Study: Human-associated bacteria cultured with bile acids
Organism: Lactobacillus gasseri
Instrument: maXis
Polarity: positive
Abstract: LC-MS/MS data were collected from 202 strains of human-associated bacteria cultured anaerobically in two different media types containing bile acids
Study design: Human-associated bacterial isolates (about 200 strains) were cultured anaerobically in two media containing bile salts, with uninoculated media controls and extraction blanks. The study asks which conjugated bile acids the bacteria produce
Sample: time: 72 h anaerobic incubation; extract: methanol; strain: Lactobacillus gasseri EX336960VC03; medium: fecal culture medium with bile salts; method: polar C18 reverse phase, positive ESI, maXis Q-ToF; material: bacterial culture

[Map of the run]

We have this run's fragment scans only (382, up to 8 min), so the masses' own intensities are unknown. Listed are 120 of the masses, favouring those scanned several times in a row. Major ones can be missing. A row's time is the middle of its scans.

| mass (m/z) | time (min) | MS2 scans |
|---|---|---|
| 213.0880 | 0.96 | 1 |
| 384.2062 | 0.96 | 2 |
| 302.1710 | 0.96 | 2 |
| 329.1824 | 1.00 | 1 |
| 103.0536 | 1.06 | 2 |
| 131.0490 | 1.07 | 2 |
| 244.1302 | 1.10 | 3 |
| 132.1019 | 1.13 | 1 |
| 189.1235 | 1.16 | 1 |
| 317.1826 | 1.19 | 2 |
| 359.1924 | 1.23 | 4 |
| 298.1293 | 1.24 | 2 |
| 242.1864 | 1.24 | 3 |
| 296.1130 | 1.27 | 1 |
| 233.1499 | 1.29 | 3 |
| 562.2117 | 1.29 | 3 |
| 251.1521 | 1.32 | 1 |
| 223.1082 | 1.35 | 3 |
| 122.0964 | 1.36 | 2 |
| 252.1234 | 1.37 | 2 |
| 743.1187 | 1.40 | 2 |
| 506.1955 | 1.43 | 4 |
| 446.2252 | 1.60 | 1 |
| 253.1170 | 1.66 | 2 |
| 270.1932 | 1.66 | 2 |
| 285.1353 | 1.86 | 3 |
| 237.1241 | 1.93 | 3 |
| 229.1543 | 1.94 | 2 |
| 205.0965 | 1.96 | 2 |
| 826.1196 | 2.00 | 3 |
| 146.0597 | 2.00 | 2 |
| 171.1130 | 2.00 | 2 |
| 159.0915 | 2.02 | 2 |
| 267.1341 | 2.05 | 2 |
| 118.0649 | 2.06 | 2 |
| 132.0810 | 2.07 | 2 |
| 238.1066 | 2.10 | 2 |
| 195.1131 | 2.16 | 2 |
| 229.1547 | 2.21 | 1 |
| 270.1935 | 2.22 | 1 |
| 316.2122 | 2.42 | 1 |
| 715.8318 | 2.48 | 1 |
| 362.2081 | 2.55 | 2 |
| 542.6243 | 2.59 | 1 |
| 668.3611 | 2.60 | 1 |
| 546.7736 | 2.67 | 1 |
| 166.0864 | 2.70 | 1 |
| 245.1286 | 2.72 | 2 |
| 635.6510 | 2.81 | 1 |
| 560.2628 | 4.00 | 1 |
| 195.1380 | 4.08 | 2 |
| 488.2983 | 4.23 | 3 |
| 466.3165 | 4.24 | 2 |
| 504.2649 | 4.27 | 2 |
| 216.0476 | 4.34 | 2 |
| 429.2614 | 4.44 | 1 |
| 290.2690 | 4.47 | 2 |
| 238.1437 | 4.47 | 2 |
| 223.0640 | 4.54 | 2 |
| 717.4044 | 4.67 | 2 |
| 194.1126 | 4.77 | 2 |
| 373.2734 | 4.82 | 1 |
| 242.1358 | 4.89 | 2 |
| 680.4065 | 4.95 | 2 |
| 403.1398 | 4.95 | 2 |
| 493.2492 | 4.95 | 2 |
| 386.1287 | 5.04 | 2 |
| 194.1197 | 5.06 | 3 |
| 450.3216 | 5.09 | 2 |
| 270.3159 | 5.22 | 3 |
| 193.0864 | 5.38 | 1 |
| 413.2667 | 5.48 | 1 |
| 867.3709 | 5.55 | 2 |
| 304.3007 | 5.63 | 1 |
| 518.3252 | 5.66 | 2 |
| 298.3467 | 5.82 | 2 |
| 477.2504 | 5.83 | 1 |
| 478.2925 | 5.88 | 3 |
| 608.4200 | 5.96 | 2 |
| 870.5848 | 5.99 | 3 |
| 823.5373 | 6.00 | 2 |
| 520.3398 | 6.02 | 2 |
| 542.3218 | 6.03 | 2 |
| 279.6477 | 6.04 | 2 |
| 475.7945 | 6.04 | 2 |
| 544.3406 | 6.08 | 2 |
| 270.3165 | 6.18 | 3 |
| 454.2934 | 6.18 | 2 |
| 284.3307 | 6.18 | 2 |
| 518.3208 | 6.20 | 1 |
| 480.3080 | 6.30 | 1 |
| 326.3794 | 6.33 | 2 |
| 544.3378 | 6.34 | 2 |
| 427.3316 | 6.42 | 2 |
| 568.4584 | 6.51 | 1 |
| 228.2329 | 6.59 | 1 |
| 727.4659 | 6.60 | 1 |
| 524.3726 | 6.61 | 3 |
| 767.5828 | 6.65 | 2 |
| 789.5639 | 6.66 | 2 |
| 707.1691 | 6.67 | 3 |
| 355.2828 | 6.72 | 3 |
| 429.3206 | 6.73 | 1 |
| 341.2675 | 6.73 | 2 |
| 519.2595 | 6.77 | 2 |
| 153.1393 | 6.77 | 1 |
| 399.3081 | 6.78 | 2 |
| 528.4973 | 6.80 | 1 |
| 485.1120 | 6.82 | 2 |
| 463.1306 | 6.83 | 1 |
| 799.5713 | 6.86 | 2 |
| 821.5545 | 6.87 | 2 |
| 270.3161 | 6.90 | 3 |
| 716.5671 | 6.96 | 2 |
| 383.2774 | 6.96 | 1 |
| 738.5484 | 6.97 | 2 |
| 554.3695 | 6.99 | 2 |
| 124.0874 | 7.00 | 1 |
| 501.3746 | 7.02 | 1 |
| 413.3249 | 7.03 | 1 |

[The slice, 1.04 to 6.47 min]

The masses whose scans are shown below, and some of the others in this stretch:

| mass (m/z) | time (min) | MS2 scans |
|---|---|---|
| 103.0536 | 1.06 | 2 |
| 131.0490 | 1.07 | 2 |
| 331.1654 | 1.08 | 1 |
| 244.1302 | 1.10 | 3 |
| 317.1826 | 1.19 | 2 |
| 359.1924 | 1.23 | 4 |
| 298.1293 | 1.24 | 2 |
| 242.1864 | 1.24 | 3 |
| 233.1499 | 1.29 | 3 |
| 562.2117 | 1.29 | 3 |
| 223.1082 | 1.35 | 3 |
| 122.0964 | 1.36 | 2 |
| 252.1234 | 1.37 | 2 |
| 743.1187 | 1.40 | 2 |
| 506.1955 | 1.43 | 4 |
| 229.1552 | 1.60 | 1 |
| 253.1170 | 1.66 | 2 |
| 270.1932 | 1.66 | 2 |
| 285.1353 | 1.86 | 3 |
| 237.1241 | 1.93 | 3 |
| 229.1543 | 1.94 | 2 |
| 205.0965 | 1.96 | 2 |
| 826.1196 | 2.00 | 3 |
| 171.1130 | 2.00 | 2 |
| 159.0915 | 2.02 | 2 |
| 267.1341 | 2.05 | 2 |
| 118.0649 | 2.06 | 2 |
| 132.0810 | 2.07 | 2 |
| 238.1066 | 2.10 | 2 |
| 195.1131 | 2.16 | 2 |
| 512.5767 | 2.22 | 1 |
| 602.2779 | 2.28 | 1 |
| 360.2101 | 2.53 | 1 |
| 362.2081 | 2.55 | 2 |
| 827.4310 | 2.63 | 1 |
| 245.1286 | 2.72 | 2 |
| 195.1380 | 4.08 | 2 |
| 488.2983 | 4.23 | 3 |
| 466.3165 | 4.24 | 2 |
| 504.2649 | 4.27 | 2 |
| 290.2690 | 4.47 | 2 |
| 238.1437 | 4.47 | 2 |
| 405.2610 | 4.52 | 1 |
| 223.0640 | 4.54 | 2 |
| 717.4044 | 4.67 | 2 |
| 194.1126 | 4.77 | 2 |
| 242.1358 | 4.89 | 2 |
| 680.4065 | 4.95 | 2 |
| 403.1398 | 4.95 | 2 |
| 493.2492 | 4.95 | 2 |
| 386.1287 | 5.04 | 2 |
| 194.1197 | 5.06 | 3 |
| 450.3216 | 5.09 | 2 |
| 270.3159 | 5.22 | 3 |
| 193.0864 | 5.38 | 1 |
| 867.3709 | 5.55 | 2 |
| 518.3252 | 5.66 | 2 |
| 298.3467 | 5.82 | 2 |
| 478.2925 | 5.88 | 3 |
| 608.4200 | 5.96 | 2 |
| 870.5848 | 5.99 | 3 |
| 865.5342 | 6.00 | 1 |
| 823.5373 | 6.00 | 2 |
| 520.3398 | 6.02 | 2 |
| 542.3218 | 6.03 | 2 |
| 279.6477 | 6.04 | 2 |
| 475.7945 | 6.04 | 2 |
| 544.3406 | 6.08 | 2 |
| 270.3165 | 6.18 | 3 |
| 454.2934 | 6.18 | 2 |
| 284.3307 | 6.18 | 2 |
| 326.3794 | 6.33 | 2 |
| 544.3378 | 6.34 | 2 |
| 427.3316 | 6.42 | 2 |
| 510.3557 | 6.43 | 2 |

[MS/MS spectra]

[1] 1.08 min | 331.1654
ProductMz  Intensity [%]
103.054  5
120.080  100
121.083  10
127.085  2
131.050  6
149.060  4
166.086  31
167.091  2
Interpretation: Ion formula C18H23N2O4+; adduct and structure open. Class: Carboxylic acids and derivatives.
Peak formulas, by exact mass:
166.086 C9H12NO2+
131.050 C9H7O+
120.080 C8H10N+
103.054 C8H7+

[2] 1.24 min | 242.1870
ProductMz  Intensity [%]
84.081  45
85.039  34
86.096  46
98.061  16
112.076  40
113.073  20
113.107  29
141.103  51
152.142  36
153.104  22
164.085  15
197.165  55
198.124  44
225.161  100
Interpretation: Best ion formula, uncertain: C12H24N3O2+. A better scan would help confirm this.
Chance of each structure:
H-Lys-Leu-OH, CC(C)CC(NC(=O)C(N)CCCCN)C(=O)O as [M+H-H2O]+: 28%
3-(4-aminobutyl)-6-(2-methylpropyl)piperazine-2,5-dione, CC(C)CC1NC(=O)C(CCCCN)NC1=O as [M+H]+: 4%
none of these: 68%
Peak formulas, by exact mass:
198.124 C9H16N3O2+ (loss of C3H8)
197.165 C11H21N2O+ (loss of CH3NO)
113.107 C6H13N2+
112.076 C6H10NO+
86.096 C5H12N+
85.039 C3H5N2O+
84.081 C5H10N+

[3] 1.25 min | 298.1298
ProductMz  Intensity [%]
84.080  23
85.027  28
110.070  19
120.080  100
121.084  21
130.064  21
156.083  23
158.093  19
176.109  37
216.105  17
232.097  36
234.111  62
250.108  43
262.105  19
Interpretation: Likely formula C14H19NO6 ([M+H]+, ion C14H20NO6+). A better scan would help confirm this.
Chance of each structure for C14H19NO6 [M+H]+:
O=C(O)C(Cc1ccccc1)NCC(=O)C(O)C(O)CO: 8%
O=C(O)C(Cc1ccccc1)NCC1(O)OCC(O)C1O: 6%
O=CC(NC(Cc1ccccc1)C(=O)O)C(O)C(O)CO (in silico): 3%
none of these: 83%
Peak formulas, by exact mass:
250.108 C13H16NO4+ (loss of CH4O2)
232.097 C13H14NO3+
130.064 C9H8N+
120.080 C8H10N+
85.027 C4H5O2+
84.080 C5H10N+

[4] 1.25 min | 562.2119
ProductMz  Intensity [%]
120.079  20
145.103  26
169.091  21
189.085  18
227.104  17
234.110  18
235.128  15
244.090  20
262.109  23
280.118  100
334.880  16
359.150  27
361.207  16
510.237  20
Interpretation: Best ion formula, uncertain: C24H36NO14+. A better scan would help confirm this.

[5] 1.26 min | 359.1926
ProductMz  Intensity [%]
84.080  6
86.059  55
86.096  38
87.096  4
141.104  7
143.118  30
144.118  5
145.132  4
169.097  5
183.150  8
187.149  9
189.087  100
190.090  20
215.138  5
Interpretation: Best ion formula, uncertain: C15H27N4O6+. A better scan would help confirm this.
Chance of each structure for C15H26N4O6 [M+H]+:
CCC(C)C(NC(=O)CNC(=O)CNC(=O)C(C)NC(C)=O)C(=O)O (in silico): 8%
COC(=O)C(C)NC(=O)C(C)NC(=O)C(C)NC(=O)C(C)NC(C)=O: 3%
none of these: 89%
Peak formulas, by exact mass:
215.138 C10H19N2O3+
189.087 C7H13N2O4+
183.150 C10H19N2O+
169.097 C8H13N2O2+
143.118 C7H15N2O+
86.096 C5H12N+
86.059 C4H8NO+
84.080 C5H10N+

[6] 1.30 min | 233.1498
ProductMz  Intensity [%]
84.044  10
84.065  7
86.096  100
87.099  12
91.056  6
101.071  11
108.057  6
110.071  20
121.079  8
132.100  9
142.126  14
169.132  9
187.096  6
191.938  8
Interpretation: Likely formula C10H20N2O4 ([M+H]+, ion C10H21N2O4+).
Peak formulas, by exact mass:
187.096 C9H15O4+ (loss of CH6N2)
101.071 C4H9N2O+
86.096 C5H12N+
84.044 C4H6NO+

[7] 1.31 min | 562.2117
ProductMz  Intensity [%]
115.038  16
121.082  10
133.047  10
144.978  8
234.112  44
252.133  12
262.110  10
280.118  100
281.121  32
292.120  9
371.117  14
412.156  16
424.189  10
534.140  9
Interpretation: Best ion formula, uncertain: C24H36NO14+. A better scan would help confirm this.
Peak formulas, by exact mass:
371.117 C13H23O12+
280.118 C14H18NO5+
234.112 C13H16NO3+

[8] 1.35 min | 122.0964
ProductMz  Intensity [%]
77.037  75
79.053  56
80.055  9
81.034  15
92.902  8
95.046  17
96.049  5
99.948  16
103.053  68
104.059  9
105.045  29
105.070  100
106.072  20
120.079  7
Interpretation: Best ion formula, uncertain: C8H12N+. Another ion of the same compound would help confirm this. Some main peaks are unassigned, so the spectrum may be mixed.

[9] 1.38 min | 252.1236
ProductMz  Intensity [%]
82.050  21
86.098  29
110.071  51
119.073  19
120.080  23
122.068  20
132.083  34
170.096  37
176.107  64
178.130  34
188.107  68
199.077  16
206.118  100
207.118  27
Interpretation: Likely formula C13H17NO4 ([M+H]+, ion C13H18NO4+).

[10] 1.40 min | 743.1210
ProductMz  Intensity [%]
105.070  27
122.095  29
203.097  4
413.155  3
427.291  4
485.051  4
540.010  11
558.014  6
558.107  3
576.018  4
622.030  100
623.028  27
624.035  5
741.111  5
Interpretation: Small ions: 122.095 C8H12N+, 105.070 C8H9+.

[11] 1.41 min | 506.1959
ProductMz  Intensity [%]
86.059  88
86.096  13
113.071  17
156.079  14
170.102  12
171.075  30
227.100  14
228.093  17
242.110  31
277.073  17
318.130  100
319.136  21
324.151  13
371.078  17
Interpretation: Small ions: 113.071 C5H9N2O+, 86.096 C5H12N+, 86.059 C4H8NO+.

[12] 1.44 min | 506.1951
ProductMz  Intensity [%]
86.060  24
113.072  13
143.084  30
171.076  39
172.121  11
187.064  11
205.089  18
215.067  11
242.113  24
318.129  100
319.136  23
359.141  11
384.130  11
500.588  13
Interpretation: Small ions: 171.076 C7H11N2O3+, 86.060 C4H8NO+.

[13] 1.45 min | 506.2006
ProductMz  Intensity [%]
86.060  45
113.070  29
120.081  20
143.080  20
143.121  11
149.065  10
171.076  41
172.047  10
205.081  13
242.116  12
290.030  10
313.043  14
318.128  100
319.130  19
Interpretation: Small ions: 120.081 C8H10N+, 113.070 C5H9N2O+, 86.060 C4H8NO+.

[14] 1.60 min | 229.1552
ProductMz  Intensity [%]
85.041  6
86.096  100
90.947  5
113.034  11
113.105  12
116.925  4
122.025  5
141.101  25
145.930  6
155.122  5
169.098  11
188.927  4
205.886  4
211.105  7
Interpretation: Likely formula C11H20N2O3 ([M+H]+, ion C11H21N2O3+). Class: Carboxylic acids and derivatives.
Peak formulas, by exact mass:
169.098 C8H13N2O2+ (loss of C3H8O)
113.034 C4H5N2O2+
86.096 C5H12N+

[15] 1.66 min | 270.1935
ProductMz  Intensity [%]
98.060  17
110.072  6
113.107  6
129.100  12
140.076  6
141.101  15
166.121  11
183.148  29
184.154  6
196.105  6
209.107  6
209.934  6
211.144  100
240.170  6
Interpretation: Likely formula C12H23N5O2 ([M+H]+, ion C12H24N5O2+). Class: Carboxylic acids and derivatives. A better scan would help confirm this.
Chance of each structure for C12H23N5O2 [M+H]+:
cyclo(L-Leu-Arg), CC(C)CC1NC(=O)C(CCCNC(=N)N)NC1=O: 28%
CCC(C)C1NC(=O)C(CCCNC(=N)N)NC1=O (in silico): 5%
none of these: 67%
Peak formulas, by exact mass:
211.144 C11H19N2O2+ (loss of CH5N3)
184.154 C8H18N5+ (loss of C4H6O2)
166.121 C8H14N4+•
113.107 C6H13N2+
98.060 C5H8NO+

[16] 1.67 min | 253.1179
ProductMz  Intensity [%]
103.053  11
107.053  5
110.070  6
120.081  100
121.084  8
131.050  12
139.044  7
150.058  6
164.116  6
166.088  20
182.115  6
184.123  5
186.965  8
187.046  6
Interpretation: Best ion formula, uncertain: C12H17N2O4+. Class: Carboxylic acids and derivatives.
Peak formulas, by exact mass:
120.081 C8H10N+
103.053 C8H7+

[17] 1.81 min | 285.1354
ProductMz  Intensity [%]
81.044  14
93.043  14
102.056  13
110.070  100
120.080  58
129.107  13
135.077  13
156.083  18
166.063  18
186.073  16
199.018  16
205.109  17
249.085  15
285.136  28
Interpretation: Best ion formula, uncertain: C15H17N4O2+. A better scan would help confirm this.

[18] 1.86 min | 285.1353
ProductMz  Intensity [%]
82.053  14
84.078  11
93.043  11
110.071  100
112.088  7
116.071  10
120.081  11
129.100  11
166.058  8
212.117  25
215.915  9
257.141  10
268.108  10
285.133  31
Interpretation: Best ion formula, uncertain: C15H17N4O2+. Class: Carboxylic acids and derivatives.
Chance of each structure for C15H16N4O2 [M+H]+:
CYCLO(-HIS-PHE), O=C1NC(Cc2cnc[nH]2)C(=O)NC1Cc1ccccc1: 23%
none of these: 77%
Peak formulas, by exact mass:
285.133 C15H17N4O2+ (precursor)
268.108 C15H14N3O2+ (loss of NH3)
212.117 C13H14N3+ (loss of C2H3NO2)
120.081 C8H10N+
116.071 C5H10NO2+
110.071 C5H8N3+

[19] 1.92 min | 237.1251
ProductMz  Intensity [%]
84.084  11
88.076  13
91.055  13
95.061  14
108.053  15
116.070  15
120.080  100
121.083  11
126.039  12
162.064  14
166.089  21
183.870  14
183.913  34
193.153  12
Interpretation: Small ions: 116.070 C5H10NO2+, 95.061 C5H7N2+, 91.055 C7H7+, 88.076 C4H10NO+.

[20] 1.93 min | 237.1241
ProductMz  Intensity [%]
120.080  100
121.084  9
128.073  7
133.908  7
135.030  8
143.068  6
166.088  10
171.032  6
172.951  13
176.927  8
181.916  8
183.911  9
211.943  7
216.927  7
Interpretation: Best ion formula, uncertain: C12H17N2O3+.
Chance of each structure for C12H16N2O3 [M+H]+:
beta-Ala-Phe, NCCC(=O)NC(Cc1ccccc1)C(=O)O: 8%
Ala-phe, CC(N)C(=O)NC(Cc1ccccc1)C(=O)O: 4%
none of these: 88%
Peak formulas, by exact mass:
120.080 C8H10N+

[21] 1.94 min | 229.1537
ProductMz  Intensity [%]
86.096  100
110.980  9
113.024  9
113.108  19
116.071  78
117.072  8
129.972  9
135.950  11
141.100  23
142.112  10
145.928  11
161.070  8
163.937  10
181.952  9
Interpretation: Likely formula C11H20N2O3 ([M+H]+, ion C11H21N2O3+). Class: Carboxylic acids and derivatives. A better scan would help confirm this.
Chance of each structure for C11H20N2O3 [M+H]+:
Leucylproline, CC(C)CC(N)C(=O)N1CCCC1C(=O)O: 13%
H-Ile-Pro-OH, CCC(C)C(N)C(=O)N1CCCC1C(=O)O: 9%
none of these: 78%
Peak formulas, by exact mass:
116.071 C5H10NO2+
113.108 C6H13N2+
113.024 C5H5O3+
86.096 C5H12N+

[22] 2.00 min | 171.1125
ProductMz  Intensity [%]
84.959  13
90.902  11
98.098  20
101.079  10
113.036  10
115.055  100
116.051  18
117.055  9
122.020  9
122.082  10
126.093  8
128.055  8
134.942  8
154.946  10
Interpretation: Ion formula C8H15N2O2+; adduct and structure open. A better scan would help confirm this. Some main peaks are unassigned, so the spectrum may be mixed.

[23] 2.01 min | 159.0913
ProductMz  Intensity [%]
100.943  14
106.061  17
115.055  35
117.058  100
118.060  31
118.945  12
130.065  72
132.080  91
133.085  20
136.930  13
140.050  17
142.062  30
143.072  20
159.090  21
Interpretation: Likely formula C10H10N2 ([M+H]+, ion C10H11N2+). A better scan would help confirm this.
Chance of each structure for C10H10N2 [M+H]+:
1,2,3,4-tetrahydropyrrolo[2,3-b]indole, c1ccc2c3c([nH]c2c1)NCC3: 26%
4-(1H-pyridin-4-ylidene)-1H-pyridine, C1=CC(=C2C=CNC=C2)C=CN1: 6%
3-(aziridin-2-yl)-1H-indole, c1ccc2c(C3CN3)c[nH]c2c1: 4%
1,2,3,4-tetrahydropyrrolo[3,4-b]indole, c1ccc2c3c([nH]c2c1)CNC3: 4%
2-(1H-indol-3-yl)ethanimine, N=CCc1c[nH]c2ccccc12: 3%
none of these: 57%
Peak formulas, by exact mass:
159.090 C10H11N2+ (precursor)
143.072 C10H9N+•
132.080 C9H10N+ (loss of HCN)
130.065 C9H8N+ (loss of CH3N)
117.058 C8H7N+•

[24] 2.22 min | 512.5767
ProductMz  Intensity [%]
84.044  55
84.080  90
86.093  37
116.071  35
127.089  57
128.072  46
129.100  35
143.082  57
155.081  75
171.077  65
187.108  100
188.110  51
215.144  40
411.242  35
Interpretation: Small ions: 155.081 C7H11N2O2+, 84.044 C4H6NO+.

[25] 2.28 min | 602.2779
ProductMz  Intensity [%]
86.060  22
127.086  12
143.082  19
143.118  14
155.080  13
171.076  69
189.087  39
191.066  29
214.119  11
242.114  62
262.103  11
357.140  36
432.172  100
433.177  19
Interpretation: Likely formula C24H39N7O11 ([M+H]+, ion C24H40N7O11+).
Peak formulas, by exact mass:
432.172 C16H26N5O9+
262.103 C9H16N3O6+
214.119 C9H16N3O3+
191.066 C6H11N2O5+
189.087 C7H13N2O4+
171.076 C7H11N2O3+
155.080 C5H9N5O+•
143.118 C7H15N2O+
143.082 C6H11N2O2+
127.086 C6H11N2O+
86.060 C4H8NO+

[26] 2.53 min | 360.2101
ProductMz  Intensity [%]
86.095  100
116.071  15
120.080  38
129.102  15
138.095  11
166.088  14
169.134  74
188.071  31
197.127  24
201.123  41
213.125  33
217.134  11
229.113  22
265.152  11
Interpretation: Small ions: 169.134 C9H17N2O+, 120.080 C8H10N+.

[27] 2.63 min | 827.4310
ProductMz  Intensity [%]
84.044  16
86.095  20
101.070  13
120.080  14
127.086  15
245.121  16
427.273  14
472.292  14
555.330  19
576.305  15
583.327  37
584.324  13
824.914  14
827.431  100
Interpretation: Small ions: 120.080 C8H10N+, 101.070 C4H9N2O+, 84.044 C4H6NO+.

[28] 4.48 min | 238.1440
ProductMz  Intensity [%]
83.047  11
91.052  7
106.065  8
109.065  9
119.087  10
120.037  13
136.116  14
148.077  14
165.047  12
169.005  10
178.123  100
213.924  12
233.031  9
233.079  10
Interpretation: Ion formula C13H20NO3+; adduct and structure open.
Peak formulas, by exact mass:
178.123 C11H16NO+ (loss of C2H4O2)
109.065 C7H9O+
106.065 C7H8N+

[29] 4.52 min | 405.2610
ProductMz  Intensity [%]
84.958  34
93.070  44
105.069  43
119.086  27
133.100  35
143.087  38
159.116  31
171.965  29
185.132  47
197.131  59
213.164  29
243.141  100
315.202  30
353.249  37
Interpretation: Small ions: 159.116 C12H15+, 119.086 C9H11+, 105.069 C8H9+, 93.070 C7H9+.

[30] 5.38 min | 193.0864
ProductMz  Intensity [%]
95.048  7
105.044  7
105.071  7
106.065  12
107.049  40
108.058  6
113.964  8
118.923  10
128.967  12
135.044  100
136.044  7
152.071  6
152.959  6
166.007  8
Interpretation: Likely formula C11H12O3 ([M+H]+, ion C11H13O3+).
Chance of each structure for C11H12O3 [M+H]+:
Piperonyl acetone, CC(=O)CCc1ccc2c(c1)OCO2: 7%
Helional, CC(C=O)Cc1ccc2c(c1)OCO2: 4%
none of these: 89%
Peak formulas, by exact mass:
135.044 C8H7O2+ (loss of C3H6O)
107.049 C7H7O+ (loss of C4H6O2)
95.048 C6H7O+ (loss of C5H6O2)

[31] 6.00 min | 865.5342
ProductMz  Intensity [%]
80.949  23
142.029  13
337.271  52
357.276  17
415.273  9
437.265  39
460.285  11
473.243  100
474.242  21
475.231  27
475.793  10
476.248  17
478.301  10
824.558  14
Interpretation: A weak lead: PS 40:8;O, C46H74NO11P, [M+NH4]+.
Peak formulas, by exact mass:
474.242 C33H32NO2+
460.285 C30H38NO3+
357.276 C19H37N2O4+
337.271 C16H37N2O5+

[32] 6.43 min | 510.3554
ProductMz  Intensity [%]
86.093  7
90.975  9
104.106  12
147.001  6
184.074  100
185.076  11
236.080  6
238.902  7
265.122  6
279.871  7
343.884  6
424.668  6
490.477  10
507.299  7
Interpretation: Lipid: LPC 17:0 (C25H52NO7P, [M+H]+).
Peak formulas, by exact mass:
104.106 C5H14NO+

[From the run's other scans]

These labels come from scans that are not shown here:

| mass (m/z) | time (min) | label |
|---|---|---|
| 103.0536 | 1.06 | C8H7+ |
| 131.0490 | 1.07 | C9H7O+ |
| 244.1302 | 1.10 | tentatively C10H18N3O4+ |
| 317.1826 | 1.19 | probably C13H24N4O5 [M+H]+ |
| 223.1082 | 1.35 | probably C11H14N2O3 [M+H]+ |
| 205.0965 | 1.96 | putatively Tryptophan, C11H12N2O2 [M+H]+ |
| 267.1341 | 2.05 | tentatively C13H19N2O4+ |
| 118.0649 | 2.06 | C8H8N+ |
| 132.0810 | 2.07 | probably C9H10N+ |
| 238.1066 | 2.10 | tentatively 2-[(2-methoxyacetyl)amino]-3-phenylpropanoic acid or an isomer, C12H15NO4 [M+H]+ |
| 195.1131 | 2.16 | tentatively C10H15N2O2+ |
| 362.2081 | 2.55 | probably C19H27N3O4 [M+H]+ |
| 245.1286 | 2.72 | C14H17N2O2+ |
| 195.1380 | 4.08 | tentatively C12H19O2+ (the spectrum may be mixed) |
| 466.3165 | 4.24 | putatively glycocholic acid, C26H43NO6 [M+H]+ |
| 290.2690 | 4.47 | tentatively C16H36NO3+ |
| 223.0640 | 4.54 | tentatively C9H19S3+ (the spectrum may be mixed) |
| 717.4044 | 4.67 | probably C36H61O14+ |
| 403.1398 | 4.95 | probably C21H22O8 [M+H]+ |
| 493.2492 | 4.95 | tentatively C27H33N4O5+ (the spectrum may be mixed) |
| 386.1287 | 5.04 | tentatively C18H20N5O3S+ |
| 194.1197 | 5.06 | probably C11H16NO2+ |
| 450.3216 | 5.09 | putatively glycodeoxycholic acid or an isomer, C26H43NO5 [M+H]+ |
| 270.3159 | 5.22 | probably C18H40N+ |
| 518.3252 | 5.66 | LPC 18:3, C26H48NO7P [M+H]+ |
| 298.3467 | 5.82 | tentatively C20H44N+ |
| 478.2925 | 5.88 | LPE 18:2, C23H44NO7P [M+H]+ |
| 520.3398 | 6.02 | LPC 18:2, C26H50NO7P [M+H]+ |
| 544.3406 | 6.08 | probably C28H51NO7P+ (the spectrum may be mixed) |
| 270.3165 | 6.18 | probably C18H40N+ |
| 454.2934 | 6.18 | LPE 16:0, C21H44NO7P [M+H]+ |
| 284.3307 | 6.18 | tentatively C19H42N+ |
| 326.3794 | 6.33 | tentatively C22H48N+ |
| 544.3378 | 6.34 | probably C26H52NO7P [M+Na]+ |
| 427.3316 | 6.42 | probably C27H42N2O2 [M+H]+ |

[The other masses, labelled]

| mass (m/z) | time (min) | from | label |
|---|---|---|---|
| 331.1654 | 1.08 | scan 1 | C18H23N2O4+ |
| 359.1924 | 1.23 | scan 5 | tentatively C15H27N4O6+ |
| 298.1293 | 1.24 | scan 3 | probably C14H19NO6 [M+H]+ |
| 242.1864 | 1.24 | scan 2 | tentatively C12H24N3O2+ |
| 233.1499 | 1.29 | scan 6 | probably C10H20N2O4 [M+H]+ |
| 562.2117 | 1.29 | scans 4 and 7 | tentatively C24H36NO14+ |
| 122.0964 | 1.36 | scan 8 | tentatively C8H12N+ (the spectrum may be mixed) |
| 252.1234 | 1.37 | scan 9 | probably C13H17NO4 [M+H]+ |
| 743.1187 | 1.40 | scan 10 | unlabelled |
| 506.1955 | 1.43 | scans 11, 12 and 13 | unlabelled |
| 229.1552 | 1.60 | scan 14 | probably C11H20N2O3 [M+H]+ |
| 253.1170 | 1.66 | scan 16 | tentatively C12H17N2O4+ |
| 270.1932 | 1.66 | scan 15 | probably C12H23N5O2 [M+H]+ |
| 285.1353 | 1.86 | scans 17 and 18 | tentatively C15H17N4O2+ |
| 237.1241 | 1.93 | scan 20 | tentatively C12H17N2O3+ |
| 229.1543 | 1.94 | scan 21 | probably C11H20N2O3 [M+H]+ |
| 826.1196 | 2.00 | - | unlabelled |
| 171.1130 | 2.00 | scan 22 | probably C8H15N2O2+ (the spectrum may be mixed) |
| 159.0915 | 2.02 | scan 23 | probably C10H10N2 [M+H]+ |
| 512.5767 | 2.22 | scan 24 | unlabelled |
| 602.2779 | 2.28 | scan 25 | probably C24H39N7O11 [M+H]+ |
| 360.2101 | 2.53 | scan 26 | unlabelled |
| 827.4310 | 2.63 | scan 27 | unlabelled |
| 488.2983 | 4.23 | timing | probably [M+Na]+ of the molecule that gives 466.3165 (putatively glycocholic acid) |
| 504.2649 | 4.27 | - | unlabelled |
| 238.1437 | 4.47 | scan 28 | C13H20NO3+ |
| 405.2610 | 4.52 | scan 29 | unlabelled |
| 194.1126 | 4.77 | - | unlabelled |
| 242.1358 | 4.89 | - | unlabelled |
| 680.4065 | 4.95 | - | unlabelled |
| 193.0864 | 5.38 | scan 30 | probably C11H12O3 [M+H]+ |
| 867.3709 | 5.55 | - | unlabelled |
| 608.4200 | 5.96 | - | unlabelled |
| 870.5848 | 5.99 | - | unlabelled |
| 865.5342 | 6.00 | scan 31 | tentatively PS 40:8;O, C46H74NO11P [M+NH4]+ |
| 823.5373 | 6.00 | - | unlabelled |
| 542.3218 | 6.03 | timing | probably [M+Na]+ of the molecule that gives 520.3398 (LPC 18:2) |
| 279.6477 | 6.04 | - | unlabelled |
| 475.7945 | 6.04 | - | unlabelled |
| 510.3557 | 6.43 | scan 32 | LPC 17:0, C25H52NO7P [M+H]+ |

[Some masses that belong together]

- At 4.24 min, 2 masses probably come from one molecule, putatively glycocholic acid (C26H43NO6): 466.3165 [M+H]+ and 488.2983 [M+Na]+.
- At 6.02 min, 2 masses probably come from one molecule, LPC 18:2 (C26H50NO7P): 520.3398 [M+H]+ and 542.3218 [M+Na]+.